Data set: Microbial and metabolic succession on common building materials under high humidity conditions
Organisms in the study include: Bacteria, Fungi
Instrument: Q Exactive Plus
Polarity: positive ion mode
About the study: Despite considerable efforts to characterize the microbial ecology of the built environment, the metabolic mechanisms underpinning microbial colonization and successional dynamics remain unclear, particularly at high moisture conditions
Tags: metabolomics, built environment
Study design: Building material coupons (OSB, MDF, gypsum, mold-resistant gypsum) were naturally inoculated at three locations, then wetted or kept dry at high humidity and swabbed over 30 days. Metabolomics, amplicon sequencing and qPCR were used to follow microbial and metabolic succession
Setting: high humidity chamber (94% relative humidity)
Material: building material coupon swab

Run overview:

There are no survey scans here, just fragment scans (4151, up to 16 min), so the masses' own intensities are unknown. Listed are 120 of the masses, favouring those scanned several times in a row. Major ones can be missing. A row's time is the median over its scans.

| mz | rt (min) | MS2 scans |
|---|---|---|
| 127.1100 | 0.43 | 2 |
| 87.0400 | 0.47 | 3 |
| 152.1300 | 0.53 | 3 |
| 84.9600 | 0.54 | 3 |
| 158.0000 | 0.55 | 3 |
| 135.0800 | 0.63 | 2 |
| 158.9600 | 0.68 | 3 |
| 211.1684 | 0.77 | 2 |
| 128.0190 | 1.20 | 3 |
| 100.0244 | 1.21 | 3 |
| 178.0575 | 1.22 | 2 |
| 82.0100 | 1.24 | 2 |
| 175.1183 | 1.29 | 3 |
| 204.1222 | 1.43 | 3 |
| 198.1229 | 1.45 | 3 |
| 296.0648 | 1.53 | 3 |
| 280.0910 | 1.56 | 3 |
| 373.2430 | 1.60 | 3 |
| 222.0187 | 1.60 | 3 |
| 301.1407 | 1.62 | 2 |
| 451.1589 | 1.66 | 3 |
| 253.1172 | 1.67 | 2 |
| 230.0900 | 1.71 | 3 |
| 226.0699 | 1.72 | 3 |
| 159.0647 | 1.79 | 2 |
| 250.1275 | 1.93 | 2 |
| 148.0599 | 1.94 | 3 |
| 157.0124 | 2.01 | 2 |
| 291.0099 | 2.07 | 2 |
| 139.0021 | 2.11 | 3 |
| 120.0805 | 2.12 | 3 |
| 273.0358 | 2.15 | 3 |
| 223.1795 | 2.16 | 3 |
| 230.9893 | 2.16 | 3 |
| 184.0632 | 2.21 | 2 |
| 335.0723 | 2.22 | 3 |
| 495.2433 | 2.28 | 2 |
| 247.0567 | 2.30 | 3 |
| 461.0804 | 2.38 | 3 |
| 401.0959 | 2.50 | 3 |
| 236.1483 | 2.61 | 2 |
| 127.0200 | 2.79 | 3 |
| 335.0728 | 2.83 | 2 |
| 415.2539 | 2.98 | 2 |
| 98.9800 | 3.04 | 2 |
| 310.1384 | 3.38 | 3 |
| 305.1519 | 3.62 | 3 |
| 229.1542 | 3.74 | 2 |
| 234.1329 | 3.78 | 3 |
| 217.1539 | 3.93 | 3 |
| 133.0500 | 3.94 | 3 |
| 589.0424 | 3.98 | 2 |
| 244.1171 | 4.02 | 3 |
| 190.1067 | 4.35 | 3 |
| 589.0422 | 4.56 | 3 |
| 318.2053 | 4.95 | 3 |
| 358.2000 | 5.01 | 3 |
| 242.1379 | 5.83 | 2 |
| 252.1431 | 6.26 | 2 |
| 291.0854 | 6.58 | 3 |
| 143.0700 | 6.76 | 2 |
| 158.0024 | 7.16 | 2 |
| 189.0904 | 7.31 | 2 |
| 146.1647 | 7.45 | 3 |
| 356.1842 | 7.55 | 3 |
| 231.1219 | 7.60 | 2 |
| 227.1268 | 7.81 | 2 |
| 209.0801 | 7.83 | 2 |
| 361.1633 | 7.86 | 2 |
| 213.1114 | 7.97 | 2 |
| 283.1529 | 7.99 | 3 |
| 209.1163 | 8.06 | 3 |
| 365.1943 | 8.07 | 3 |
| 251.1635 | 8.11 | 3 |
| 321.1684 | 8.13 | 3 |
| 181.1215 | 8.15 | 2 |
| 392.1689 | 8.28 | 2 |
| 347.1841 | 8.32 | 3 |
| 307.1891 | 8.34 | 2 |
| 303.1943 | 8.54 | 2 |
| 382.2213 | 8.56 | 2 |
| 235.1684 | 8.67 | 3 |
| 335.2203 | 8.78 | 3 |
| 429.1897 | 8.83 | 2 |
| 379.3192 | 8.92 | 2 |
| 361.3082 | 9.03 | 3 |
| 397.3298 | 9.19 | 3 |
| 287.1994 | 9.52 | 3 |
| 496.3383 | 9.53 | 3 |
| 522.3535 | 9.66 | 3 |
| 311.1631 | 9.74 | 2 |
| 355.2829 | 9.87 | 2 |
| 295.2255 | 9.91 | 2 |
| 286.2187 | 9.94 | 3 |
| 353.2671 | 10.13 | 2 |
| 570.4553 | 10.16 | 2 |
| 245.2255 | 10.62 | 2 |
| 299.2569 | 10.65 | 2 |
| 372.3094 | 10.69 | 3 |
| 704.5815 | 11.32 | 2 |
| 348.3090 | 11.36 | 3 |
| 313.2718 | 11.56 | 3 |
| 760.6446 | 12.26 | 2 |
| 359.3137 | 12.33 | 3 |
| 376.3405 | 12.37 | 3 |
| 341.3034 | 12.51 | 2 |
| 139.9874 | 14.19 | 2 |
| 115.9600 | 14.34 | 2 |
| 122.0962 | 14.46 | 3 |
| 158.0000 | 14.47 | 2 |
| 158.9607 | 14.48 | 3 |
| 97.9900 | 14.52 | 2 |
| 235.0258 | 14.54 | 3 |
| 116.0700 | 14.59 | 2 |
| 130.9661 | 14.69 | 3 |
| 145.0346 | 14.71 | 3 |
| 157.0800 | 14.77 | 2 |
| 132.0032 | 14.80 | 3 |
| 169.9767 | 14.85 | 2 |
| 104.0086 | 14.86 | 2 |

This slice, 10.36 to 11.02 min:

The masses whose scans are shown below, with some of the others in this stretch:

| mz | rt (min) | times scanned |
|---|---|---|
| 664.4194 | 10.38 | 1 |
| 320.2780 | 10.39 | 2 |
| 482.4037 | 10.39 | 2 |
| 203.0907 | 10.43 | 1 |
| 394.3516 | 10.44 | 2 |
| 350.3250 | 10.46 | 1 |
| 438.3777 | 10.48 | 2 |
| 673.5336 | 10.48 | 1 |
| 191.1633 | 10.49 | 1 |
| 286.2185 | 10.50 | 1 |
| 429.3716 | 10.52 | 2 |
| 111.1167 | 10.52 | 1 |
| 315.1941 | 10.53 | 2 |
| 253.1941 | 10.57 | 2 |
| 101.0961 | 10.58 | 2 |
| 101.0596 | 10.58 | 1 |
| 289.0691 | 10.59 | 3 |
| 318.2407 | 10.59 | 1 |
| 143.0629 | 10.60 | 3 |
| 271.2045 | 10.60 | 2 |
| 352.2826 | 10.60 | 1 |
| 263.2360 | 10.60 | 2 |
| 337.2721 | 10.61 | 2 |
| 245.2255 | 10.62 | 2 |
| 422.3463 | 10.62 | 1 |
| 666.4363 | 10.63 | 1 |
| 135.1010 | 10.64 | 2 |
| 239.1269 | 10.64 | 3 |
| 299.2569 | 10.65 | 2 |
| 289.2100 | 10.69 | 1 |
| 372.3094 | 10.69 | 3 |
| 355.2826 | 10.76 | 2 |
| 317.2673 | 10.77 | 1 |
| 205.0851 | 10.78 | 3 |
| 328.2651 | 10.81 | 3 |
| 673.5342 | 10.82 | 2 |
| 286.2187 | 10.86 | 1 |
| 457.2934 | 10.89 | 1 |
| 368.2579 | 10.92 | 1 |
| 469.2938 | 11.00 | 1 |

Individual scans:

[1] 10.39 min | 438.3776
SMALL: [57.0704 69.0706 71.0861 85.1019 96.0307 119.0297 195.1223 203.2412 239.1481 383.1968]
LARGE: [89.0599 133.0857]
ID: Likely formula C23H48O6 ([M+NH4]+, ion C23H52NO6+). Class: Organooxygen compounds.
Assigned peaks: m/z 57.0704 C4H9+; m/z 71.0861 C5H11+; m/z 195.1223 C8H19O5+; m/z 239.1481 C10H23O6+ loss of C13H29N

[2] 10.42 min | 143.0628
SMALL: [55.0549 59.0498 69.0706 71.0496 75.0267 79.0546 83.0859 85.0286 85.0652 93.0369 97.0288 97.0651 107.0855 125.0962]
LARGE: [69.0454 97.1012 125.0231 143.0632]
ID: Tentative composition C6H11N2S+. The call may need more than this one scan.

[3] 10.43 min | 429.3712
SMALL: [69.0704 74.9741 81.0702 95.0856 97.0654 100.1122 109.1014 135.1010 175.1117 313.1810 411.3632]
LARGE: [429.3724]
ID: Composition C29H49O2+; not identified further. Class: Steroids and steroid derivatives.
Assigned peaks: m/z 69.0704 C5H9+; m/z 81.0702 C6H9+; m/z 95.0856 C7H11+; m/z 97.0654 C6H9O+; m/z 109.1014 C8H13+; m/z 175.1117 C12H15O+; m/z 411.3632 C29H47O+ loss of H2O; m/z 429.3724 C29H49O2+ (precursor)

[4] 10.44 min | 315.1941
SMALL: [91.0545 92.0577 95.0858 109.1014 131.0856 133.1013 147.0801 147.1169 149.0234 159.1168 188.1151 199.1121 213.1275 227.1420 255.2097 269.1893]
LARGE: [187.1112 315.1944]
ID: C20H26O3, [M+H]+: 1,4a-dimethyl-9-oxo-7-propan-2-yl-3,4,10,10a-tetrahydro-2H-phenanthrene-1-carboxylic acid or an isomer (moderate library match). CC(C)c1ccc2c(c1)C(=O)CC1C(C)(C(=O)O)CCCC21C. (Lipids and lipid-like molecules / Prenol lipids).
Assigned peaks: m/z 131.0856 C10H11+ loss of C10H16O3; m/z 147.0801 C10H11O+ loss of C10H16O2; m/z 187.1112 C13H15O+ loss of C7H12O2; m/z 199.1121 C14H15O+ loss of C6H12O2; m/z 213.1275 C15H17O+ loss of C5H10O2; m/z 227.1420 C16H19O+ loss of C4H8O2; m/z 269.1893 C19H25O+ loss of CH2O2; m/z 315.1944 C20H27O3+ (precursor)

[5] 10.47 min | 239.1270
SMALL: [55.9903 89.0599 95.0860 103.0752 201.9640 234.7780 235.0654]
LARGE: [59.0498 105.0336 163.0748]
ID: Likely formula C13H18O4 ([M+H]+, ion C13H19O4+).
Ranked candidates for C13H18O4 [M+H]+: 2-[2-(2-methoxyethoxy)ethoxy]-1-phenylethanone, COCCOCCOCC(=O)c1ccccc1: 0.14; 1-(2-hydroxypropoxy)propan-2-yl benzoate, CC(O)COCC(C)OC(=O)c1ccccc1: 0.09; other: 0.77
Assigned peaks: m/z 59.0498 C3H7O+ loss of C10H12O3; m/z 89.0599 C4H9O2+ loss of C9H10O2; m/z 95.0860 C7H11+ loss of C6H8O4; m/z 103.0752 C5H11O2+ loss of C8H8O2; m/z 105.0336 C7H5O+ loss of C6H14O3; m/z 163.0748 C10H11O2+ loss of C3H8O2

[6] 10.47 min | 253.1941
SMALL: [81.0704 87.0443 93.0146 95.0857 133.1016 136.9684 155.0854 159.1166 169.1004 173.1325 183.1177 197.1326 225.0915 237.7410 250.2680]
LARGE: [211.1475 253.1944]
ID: Composition C19H25+; not identified further. Possibly formed in the source.
Assigned peaks: m/z 81.0704 C6H9+ loss of C13H16; m/z 95.0857 C7H11+ loss of C12H14; m/z 133.1016 C10H13+ loss of C9H12; m/z 155.0854 C12H11+ loss of C7H14; m/z 159.1166 C12H15+ loss of C7H10; m/z 169.1004 C13H13+ loss of C6H12; m/z 173.1325 C13H17+ loss of C6H8; m/z 183.1177 C14H15+ loss of C5H10; m/z 197.1326 C15H17+ loss of C4H8; m/z 211.1475 C16H19+ loss of C3H6; m/z 253.1944 C19H25+ (precursor)

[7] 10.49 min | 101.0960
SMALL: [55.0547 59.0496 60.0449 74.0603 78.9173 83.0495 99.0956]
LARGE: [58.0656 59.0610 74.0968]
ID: Likely formula C6H12O ([M+H]+, ion C6H13O+). Some main peaks are unassigned, so the spectrum may be mixed.

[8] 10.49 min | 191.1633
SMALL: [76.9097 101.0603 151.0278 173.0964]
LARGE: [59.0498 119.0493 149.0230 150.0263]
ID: Tentative composition C10H23O3+. Some main peaks are unassigned, so the spectrum may be mixed.

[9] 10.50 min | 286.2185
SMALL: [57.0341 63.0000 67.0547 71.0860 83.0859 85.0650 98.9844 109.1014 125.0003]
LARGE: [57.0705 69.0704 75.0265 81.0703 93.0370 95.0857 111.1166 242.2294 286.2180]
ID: Candidate ion formulas, none certain: C16H32NOS+ 0.73. The first would be C16H31NOS as [M+H]+. Under C16H32NOS+: peaks explained: 111.1166 C8H15+, 109.1014 C8H13+, 95.0857 C7H11+, 93.0370 C3H9OS+, 85.0650 C5H9O+, 83.0859 C6H11+, 81.0703 C6H9+, 75.0265 C3H7S+, 71.0860 C5H11+, 69.0704 C5H9+, 67.0547 C5H7+, 57.0705 C4H9+, 57.0341 C3H5O+.

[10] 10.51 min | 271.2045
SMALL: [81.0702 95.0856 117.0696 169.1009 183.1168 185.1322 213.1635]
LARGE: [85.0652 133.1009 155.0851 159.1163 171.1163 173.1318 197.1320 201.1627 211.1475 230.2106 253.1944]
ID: Composition C19H27O+; not identified further.
Assigned peaks: m/z 81.0702 C6H9+ loss of C13H18O; m/z 85.0652 C5H9O+ loss of C14H18; m/z 95.0856 C7H11+ loss of C12H16O; m/z 117.0696 C9H9+ loss of C10H18O; m/z 133.1009 C10H13+ loss of C9H14O; m/z 155.0851 C12H11+ loss of C7H16O; m/z 159.1163 C12H15+ loss of C7H12O; m/z 169.1009 C13H13+ loss of C6H14O; m/z 171.1163 C13H15+ loss of C6H12O; m/z 173.1318 C13H17+ loss of C6H10O; m/z 183.1168 C14H15+ loss of C5H12O; m/z 185.1322 C14H17+ loss of C5H10O; m/z 197.1320 C15H17+ loss of C4H10O; m/z 201.1627 C15H21+ loss of C4H6O; m/z 211.1475 C16H19+ loss of C3H8O; m/z 213.1635 C16H21+ loss of C3H6O; m/z 253.1944 C19H25+ loss of H2O

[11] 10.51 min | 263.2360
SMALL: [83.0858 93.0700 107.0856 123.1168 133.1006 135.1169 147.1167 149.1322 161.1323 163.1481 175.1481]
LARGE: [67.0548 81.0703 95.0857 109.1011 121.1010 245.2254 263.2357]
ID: Composition C18H31O+; not identified further. Class: Fatty Acyls.
Assigned peaks: m/z 67.0548 C5H7+ loss of C13H24O; m/z 81.0703 C6H9+ loss of C12H22O; m/z 83.0858 C6H11+ loss of C12H20O; m/z 93.0700 C7H9+ loss of C11H22O; m/z 95.0857 C7H11+ loss of C11H20O; m/z 107.0856 C8H11+ loss of C10H20O; m/z 109.1011 C8H13+ loss of C10H18O; m/z 121.1010 C9H13+ loss of C9H18O; m/z 123.1168 C9H15+ loss of C9H16O; m/z 133.1006 C10H13+ loss of C8H18O; m/z 135.1169 C10H15+ loss of C8H16O; m/z 147.1167 C11H15+ loss of C7H16O; m/z 149.1322 C11H17+ loss of C7H14O; m/z 161.1323 C12H17+ loss of C6H14O; m/z 163.1481 C12H19+ loss of C6H12O; m/z 175.1481 C13H19+ loss of C5H12O; m/z 245.2254 C18H29+ loss of H2O; m/z 263.2357 C18H31O+ (precursor)

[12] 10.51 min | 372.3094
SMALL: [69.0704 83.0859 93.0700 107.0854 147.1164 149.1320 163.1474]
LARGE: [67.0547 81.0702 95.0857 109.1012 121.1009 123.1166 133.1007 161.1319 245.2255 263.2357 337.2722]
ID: MG 18:2, C21H38O4, [M+NH4]+ (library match). Compound class: monoacylglycerol.
Assigned peaks: m/z 81.0702 C6H9+; m/z 83.0859 C6H11+; m/z 93.0700 C7H9+; m/z 95.0857 C7H11+; m/z 107.0854 C8H11+; m/z 109.1012 C8H13+; m/z 121.1009 C9H13+; m/z 123.1166 C9H15+; m/z 133.1007 C10H13+; m/z 147.1164 C11H15+; m/z 149.1320 C11H17+; m/z 161.1319 C12H17+; m/z 163.1474 C12H19+; m/z 245.2255 C18H29+; m/z 263.2357 C18H31O+; m/z 337.2722 C21H37O3+ loss of H2O + NH3

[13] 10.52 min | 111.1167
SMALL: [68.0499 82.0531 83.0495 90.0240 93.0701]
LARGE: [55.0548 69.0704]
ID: Composition C8H15+; not identified further. This scan alone may not settle the call.
Assigned peaks: m/z 55.0548 C4H7+ loss of C4H8; m/z 69.0704 C5H9+ loss of C3H6

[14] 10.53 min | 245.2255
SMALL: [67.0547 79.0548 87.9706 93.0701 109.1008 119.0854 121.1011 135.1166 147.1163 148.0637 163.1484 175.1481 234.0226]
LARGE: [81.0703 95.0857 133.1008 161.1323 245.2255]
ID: Composition C18H29+; not identified further.
Ranked candidates for C18H30O [M+H-H2O]+: octadeca-7,9,12,15-tetraen-6-ol, CCC=CCC=CCC=CC=CC(O)CCCCC: 0.44; octadeca-3,6,10,12-tetraen-9-ol, CCC=CCC=CCC(O)C=CC=CCCCCC: 0.06; octadeca-4,6,9,12-tetraen-3-ol, CCCCCC=CCC=CCC=CC=CC(O)CC: 0.04; other: 0.46
Assigned peaks: m/z 67.0547 C5H7+ loss of C13H22; m/z 79.0548 C6H7+ loss of C12H22; m/z 81.0703 C6H9+ loss of C12H20; m/z 93.0701 C7H9+ loss of C11H20; m/z 95.0857 C7H11+ loss of C11H18; m/z 109.1008 C8H13+ loss of C10H16; m/z 119.0854 C9H11+ loss of C9H18; m/z 121.1011 C9H13+ loss of C9H16; m/z 133.1008 C10H13+ loss of C8H16; m/z 135.1166 C10H15+ loss of C8H14; m/z 147.1163 C11H15+ loss of C7H14; m/z 161.1323 C12H17+ loss of C6H12; m/z 163.1484 C12H19+ loss of C6H10; m/z 175.1481 C13H19+ loss of C5H10; m/z 245.2255 C18H29+ (precursor)

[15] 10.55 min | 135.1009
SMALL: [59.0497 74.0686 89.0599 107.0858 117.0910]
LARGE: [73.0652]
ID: Composition C6H15O3+; not identified further. Class: Organooxygen compounds.
Assigned peaks: m/z 73.0652 C4H9O+ loss of C2H6O2; m/z 89.0599 C4H9O2+ loss of C2H6O

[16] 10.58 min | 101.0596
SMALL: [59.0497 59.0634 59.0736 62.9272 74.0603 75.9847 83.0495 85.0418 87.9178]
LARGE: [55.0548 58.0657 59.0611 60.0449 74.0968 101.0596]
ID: Composition C5H9O2+; not identified further. Some main peaks are unassigned, so the spectrum may be mixed.

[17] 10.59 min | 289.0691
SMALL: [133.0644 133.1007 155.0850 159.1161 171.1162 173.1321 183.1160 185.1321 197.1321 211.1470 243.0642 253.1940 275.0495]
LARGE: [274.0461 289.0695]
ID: Likely formula C15H12O6 ([M+H]+, ion C15H13O6+). Class: Benzopyrans.
Assigned peaks: m/z 133.0644 C9H9O+ loss of C6H4O5; m/z 155.0850 C12H11+ loss of C3H2O6; m/z 274.0461 C14H10O6+•; m/z 289.0695 C15H13O6+ (precursor)

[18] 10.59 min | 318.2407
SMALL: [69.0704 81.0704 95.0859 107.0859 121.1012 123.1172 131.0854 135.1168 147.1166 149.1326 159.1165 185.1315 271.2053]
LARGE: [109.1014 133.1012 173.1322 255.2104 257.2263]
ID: Tentatively dehydroabietic acid, CC(C)c1ccc2c(c1)CCC1C(C)(C(=O)O)CCCC21C or a related isomer (C20H28O2, [M+NH4]+). Class: Prenol lipids.
Ranked candidates for C20H28O2 [M+NH4]+: dehydroabietic acid, CC(C)c1ccc2c(c1)CCC1C(C)(C(=O)O)CCCC21C: 0.32; CC(C)c1ccc2c(c1)CCC1C(C)(OC=O)CCCC21C: 0.11; CC(C)c1ccc2c(c1)CCC1C2(C)CCC(O)C1(C)C=O: 0.03; other: 0.54
Assigned peaks: m/z 69.0704 C5H9+; m/z 81.0704 C6H9+; m/z 95.0859 C7H11+; m/z 107.0859 C8H11+; m/z 109.1014 C8H13+; m/z 121.1012 C9H13+ loss of C11H19NO2; m/z 123.1172 C9H15+ loss of C11H17NO2; m/z 131.0854 C10H11+ loss of C10H21NO2; m/z 133.1012 C10H13+ loss of C10H19NO2; m/z 135.1168 C10H15+ loss of C10H17NO2; m/z 147.1166 C11H15+ loss of C9H17NO2; m/z 149.1326 C11H17+ loss of C9H15NO2; m/z 159.1165 C12H15+ loss of C8H17NO2; m/z 173.1322 C13H17+ loss of C7H15NO2; m/z 185.1315 C14H17+ loss of C6H15NO2; m/z 255.2104 C19H27+ loss of CH5NO2; m/z 257.2263 C19H29+ loss of CH3NO2; m/z 271.2053 C19H27O+ loss of CH5NO

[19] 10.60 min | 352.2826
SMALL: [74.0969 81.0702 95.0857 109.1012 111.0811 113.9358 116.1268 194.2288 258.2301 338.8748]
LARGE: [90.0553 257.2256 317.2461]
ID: Tentative composition C21H38NO3+.
Assigned peaks: m/z 81.0702 C6H9+; m/z 95.0857 C7H11+; m/z 109.1012 C8H13+; m/z 111.0811 C7H11O+; m/z 257.2256 C19H29+; m/z 317.2461 C21H33O2+ loss of H2O + NH3

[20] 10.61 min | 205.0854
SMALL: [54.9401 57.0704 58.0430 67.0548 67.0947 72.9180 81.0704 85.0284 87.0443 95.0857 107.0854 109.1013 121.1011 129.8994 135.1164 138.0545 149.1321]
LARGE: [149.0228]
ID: Composition C12H13O3+; not identified further.
Assigned peaks: m/z 57.0704 C4H9+ loss of C8H4O3; m/z 87.0443 C4H7O2+ loss of C8H6O; m/z 121.1011 C9H13+ loss of C3O3; m/z 149.0228 C8H5O3+ loss of C4H8

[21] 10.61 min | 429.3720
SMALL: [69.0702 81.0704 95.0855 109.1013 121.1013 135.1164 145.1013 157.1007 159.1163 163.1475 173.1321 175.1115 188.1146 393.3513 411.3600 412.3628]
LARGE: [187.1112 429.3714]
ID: Composition C29H49O2+; not identified further. Class: Steroids and steroid derivatives. This scan alone may not settle the call.
Assigned peaks: m/z 69.0702 C5H9+; m/z 81.0704 C6H9+; m/z 95.0855 C7H11+; m/z 109.1013 C8H13+; m/z 121.1013 C9H13+; m/z 135.1164 C10H15+; m/z 145.1013 C11H13+; m/z 157.1007 C12H13+; m/z 159.1163 C12H15+; m/z 163.1475 C12H19+; m/z 173.1321 C13H17+; m/z 175.1115 C12H15O+; m/z 187.1112 C13H15O+; m/z 393.3513 C29H45+ loss of 2 H2O; m/z 411.3600 C29H47O+ loss of H2O; m/z 429.3714 C29H49O2+ (precursor)

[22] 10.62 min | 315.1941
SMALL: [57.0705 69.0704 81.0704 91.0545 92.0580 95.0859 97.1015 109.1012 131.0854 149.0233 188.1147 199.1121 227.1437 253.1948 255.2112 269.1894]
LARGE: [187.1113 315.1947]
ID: [M+H]+ of C20H26O3. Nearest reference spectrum 1,4a-dimethyl-9-oxo-7-propan-2-yl-3,4,10,10a-tetrahydro-2H-phenanthrene-1-carboxylic acid, CC(C)c1ccc2c(c1)C(=O)CC1C(C)(C(=O)O)CCCC21C; the fit is partial, so an isomer is as likely. (Lipids and lipid-like molecules > Prenol lipids).
Assigned peaks: m/z 131.0854 C10H11+ loss of C10H16O3; m/z 187.1113 C13H15O+ loss of C7H12O2; m/z 199.1121 C14H15O+ loss of C6H12O2; m/z 227.1437 C16H19O+ loss of C4H8O2; m/z 269.1894 C19H25O+ loss of CH2O2; m/z 315.1947 C20H27O3+ (precursor)

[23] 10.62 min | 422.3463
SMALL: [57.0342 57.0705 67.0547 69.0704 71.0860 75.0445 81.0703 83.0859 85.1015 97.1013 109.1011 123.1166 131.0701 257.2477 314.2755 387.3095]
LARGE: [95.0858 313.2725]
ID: Likely formula C22H44O6 ([M+NH4]+, ion C22H48NO6+). Class: Glycerolipids.
Ranked candidates for C22H44O6 [M+NH4]+: [3-(2,3-dihydroxypropoxy)-2-hydroxypropyl] hexadecanoate, CCCCCCCCCCCCCCCC(=O)OCC(O)COCC(O)CO: 0.42; CC(C)CCCCCCCCCCCCC(=O)OCC(O)COCC(O)CO: 0.05; CCCCCCCCCCCCCCCC(=O)OC(CO)COCC(O)CO (in silico): 0.05; [2-(2,3-dihydroxypropoxy)-3-hydroxypropyl] hexadecanoate, CCCCCCCCCCCCCCCC(=O)OCC(CO)OCC(O)CO: 0.04; other: 0.44
Assigned peaks: m/z 57.0342 C3H5O+; m/z 57.0705 C4H9+; m/z 67.0547 C5H7+; m/z 69.0704 C5H9+; m/z 71.0860 C5H11+; m/z 75.0445 C3H7O2+; m/z 81.0703 C6H9+; m/z 83.0859 C6H11+; m/z 85.1015 C6H13+; m/z 95.0858 C7H11+; m/z 97.1013 C7H13+; m/z 109.1011 C8H13+; m/z 123.1166 C9H15+; m/z 131.0701 C6H11O3+; m/z 257.2477 C16H33O2+ loss of C6H15NO4; m/z 313.2725 C19H37O3+; m/z 387.3095 C22H43O5+ loss of H2O + NH3

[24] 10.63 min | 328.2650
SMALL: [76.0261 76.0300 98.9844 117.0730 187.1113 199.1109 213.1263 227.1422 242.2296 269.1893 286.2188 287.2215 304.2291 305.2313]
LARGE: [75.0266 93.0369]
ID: Losses from the precursor: C3H6 to 286.2188. Candidate ion formulas, none certain: C19H38NOS+ 0.13.

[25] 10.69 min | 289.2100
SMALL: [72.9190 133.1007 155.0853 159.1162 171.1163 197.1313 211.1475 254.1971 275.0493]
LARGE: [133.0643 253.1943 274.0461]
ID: Not annotated.

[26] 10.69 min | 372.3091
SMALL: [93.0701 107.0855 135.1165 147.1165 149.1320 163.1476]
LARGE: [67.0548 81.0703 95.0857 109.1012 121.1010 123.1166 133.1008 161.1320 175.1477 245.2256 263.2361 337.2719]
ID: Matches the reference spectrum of MG 18:2: C21H38O4, ion [M+NH4]+. Compound class: monoacylglycerol.
Assigned peaks: m/z 81.0703 C6H9+; m/z 93.0701 C7H9+; m/z 95.0857 C7H11+; m/z 107.0855 C8H11+; m/z 109.1012 C8H13+; m/z 121.1010 C9H13+; m/z 123.1166 C9H15+; m/z 133.1008 C10H13+; m/z 135.1165 C10H15+; m/z 147.1165 C11H15+; m/z 149.1320 C11H17+; m/z 161.1320 C12H17+; m/z 163.1476 C12H19+; m/z 175.1477 C13H19+; m/z 245.2256 C18H29+; m/z 263.2361 C18H31O+

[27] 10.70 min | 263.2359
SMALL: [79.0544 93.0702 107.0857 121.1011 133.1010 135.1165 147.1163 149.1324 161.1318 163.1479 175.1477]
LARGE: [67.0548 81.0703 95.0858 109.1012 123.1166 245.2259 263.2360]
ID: Composition C18H31O+; not identified further. Class: Fatty Acyls.
Assigned peaks: m/z 67.0548 C5H7+ loss of C13H24O; m/z 79.0544 C6H7+ loss of C12H24O; m/z 81.0703 C6H9+ loss of C12H22O; m/z 93.0702 C7H9+ loss of C11H22O; m/z 95.0858 C7H11+ loss of C11H20O; m/z 107.0857 C8H11+ loss of C10H20O; m/z 109.1012 C8H13+ loss of C10H18O; m/z 121.1011 C9H13+ loss of C9H18O; m/z 123.1166 C9H15+ loss of C9H16O; m/z 133.1010 C10H13+ loss of C8H18O; m/z 135.1165 C10H15+ loss of C8H16O; m/z 147.1163 C11H15+ loss of C7H16O; m/z 149.1324 C11H17+ loss of C7H14O; m/z 161.1318 C12H17+ loss of C6H14O; m/z 163.1479 C12H19+ loss of C6H12O; m/z 175.1477 C13H19+ loss of C5H12O; m/z 245.2259 C18H29+ loss of H2O; m/z 263.2360 C18H31O+ (precursor)

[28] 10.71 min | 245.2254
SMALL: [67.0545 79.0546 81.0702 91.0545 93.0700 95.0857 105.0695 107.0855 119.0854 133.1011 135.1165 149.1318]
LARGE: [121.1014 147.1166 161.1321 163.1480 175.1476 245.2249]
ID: Composition C18H29+; not identified further.
Assigned peaks: m/z 67.0545 C5H7+ loss of C13H22; m/z 79.0546 C6H7+ loss of C12H22; m/z 81.0702 C6H9+ loss of C12H20; m/z 91.0545 C7H7+ loss of C11H22; m/z 93.0700 C7H9+ loss of C11H20; m/z 95.0857 C7H11+ loss of C11H18; m/z 105.0695 C8H9+ loss of C10H20; m/z 107.0855 C8H11+ loss of C10H18; m/z 119.0854 C9H11+ loss of C9H18; m/z 121.1014 C9H13+ loss of C9H16; m/z 133.1011 C10H13+ loss of C8H16; m/z 135.1165 C10H15+ loss of C8H14; m/z 147.1166 C11H15+ loss of C7H14; m/z 149.1318 C11H17+ loss of C7H12; m/z 161.1321 C12H17+ loss of C6H12; m/z 163.1480 C12H19+ loss of C6H10; m/z 175.1476 C13H19+ loss of C5H10; m/z 245.2249 C18H29+ (precursor)

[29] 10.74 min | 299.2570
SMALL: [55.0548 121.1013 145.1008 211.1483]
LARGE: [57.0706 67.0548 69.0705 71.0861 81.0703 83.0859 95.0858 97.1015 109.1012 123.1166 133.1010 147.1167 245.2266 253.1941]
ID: Composition C18H35O3+; not identified further. Class: Fatty Acyls.
Assigned peaks: m/z 55.0548 C4H7+; m/z 57.0706 C4H9+; m/z 67.0548 C5H7+; m/z 69.0705 C5H9+; m/z 71.0861 C5H11+; m/z 81.0703 C6H9+; m/z 83.0859 C6H11+; m/z 95.0858 C7H11+; m/z 97.1015 C7H13+; m/z 109.1012 C8H13+ loss of C10H22O3; m/z 121.1013 C9H13+; m/z 123.1166 C9H15+ loss of C9H20O3; m/z 133.1010 C10H13+; m/z 145.1008 C11H13+; m/z 147.1167 C11H15+; m/z 245.2266 C18H29+ loss of 3 H2O

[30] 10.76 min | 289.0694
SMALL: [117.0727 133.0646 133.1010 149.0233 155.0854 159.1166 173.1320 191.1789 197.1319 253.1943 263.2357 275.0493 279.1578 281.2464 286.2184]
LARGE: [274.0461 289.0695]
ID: Likely formula C15H12O6 ([M+H]+, ion C15H13O6+). Class: Benzopyrans.
Assigned peaks: m/z 133.0646 C9H9O+ loss of C6H4O5; m/z 274.0461 C14H10O6+•; m/z 289.0695 C15H13O6+ (precursor)

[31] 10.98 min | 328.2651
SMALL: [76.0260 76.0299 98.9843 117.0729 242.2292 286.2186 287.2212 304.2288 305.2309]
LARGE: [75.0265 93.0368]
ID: Losses from the precursor: C3H6 to 286.2186. Candidate ion formulas, none certain: C19H38NOS+ 0.46.

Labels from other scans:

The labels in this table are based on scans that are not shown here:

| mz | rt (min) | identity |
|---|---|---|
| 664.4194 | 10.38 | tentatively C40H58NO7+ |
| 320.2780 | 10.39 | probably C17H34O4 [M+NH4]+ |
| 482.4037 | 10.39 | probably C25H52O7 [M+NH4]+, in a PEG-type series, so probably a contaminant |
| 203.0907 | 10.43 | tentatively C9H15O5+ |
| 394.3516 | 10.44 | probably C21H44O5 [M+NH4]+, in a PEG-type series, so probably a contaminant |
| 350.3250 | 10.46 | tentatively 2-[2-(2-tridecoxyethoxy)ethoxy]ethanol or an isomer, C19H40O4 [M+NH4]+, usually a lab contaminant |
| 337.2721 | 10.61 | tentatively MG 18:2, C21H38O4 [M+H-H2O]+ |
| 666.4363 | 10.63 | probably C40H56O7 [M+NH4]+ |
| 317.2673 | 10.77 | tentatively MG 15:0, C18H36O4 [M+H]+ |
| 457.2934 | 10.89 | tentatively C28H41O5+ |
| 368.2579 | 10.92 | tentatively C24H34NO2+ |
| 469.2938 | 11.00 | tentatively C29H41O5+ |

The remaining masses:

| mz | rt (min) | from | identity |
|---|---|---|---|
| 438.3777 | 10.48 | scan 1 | probably C23H48O6 [M+NH4]+, in a PEG-type series, so probably a contaminant |
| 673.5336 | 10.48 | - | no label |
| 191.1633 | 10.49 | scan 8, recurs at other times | tentatively C10H23O3+ (the spectrum may be mixed) (perhaps background, or a peak's tail) |
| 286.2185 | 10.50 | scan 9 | no label |
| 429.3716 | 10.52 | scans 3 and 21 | C29H49O2+ |
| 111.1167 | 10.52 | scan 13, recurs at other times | probably C8H15+ (perhaps background, or a peak's tail) |
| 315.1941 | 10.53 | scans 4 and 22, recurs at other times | tentatively 1,4a-dimethyl-9-oxo-7-propan-2-yl-3,4,10,10a-tetrahydro-2H-phenanthrene-1-carboxylic acid or an isomer, C20H26O3 [M+H]+ (perhaps background, or a peak's tail) |
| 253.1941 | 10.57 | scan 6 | C19H25+ |
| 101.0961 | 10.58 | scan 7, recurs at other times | probably C6H12O [M+H]+ (the spectrum may be mixed) (perhaps background, or a peak's tail) |
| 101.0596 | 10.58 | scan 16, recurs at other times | probably C5H9O2+ (the spectrum may be mixed) (perhaps background, or a peak's tail) |
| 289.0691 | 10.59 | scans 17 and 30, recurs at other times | probably C15H12O6 [M+H]+ (perhaps background, or a peak's tail) |
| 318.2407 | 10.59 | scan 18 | tentatively dehydroabietic acid or an isomer, C20H28O2 [M+NH4]+ |
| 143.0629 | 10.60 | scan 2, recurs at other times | tentatively C6H11N2S+ (perhaps background, or a peak's tail) |
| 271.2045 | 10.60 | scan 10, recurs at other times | C19H27O+ (perhaps background, or a peak's tail) |
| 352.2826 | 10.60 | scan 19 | tentatively C21H38NO3+ |
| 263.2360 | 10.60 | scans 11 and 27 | C18H31O+ |
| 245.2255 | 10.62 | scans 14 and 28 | C18H29+ |
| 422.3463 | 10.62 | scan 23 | probably C22H44O6 [M+NH4]+ |
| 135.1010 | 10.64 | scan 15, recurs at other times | C6H15O3+ (perhaps background, or a peak's tail) |
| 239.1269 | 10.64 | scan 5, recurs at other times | probably C13H18O4 [M+H]+ (perhaps background, or a peak's tail) |
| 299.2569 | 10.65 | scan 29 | C18H35O3+ |
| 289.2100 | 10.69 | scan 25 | no label |
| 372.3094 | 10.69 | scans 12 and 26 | putatively MG 18:2, C21H38O4 [M+NH4]+ |
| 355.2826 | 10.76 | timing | probably [M+H]+ of the molecule that gives 372.3094 (putatively MG 18:2) |
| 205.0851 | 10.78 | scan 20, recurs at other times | C12H13O3+ (perhaps background, or a peak's tail) |
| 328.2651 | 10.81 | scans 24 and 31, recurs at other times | no label (perhaps background, or a peak's tail) |
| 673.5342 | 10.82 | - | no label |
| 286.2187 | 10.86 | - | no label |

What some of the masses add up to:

- At 10.69 min, 2 masses probably come from one molecule, putatively MG 18:2 (C21H38O4): 372.3094 [M+NH4]+ and 355.2826 [M+H]+.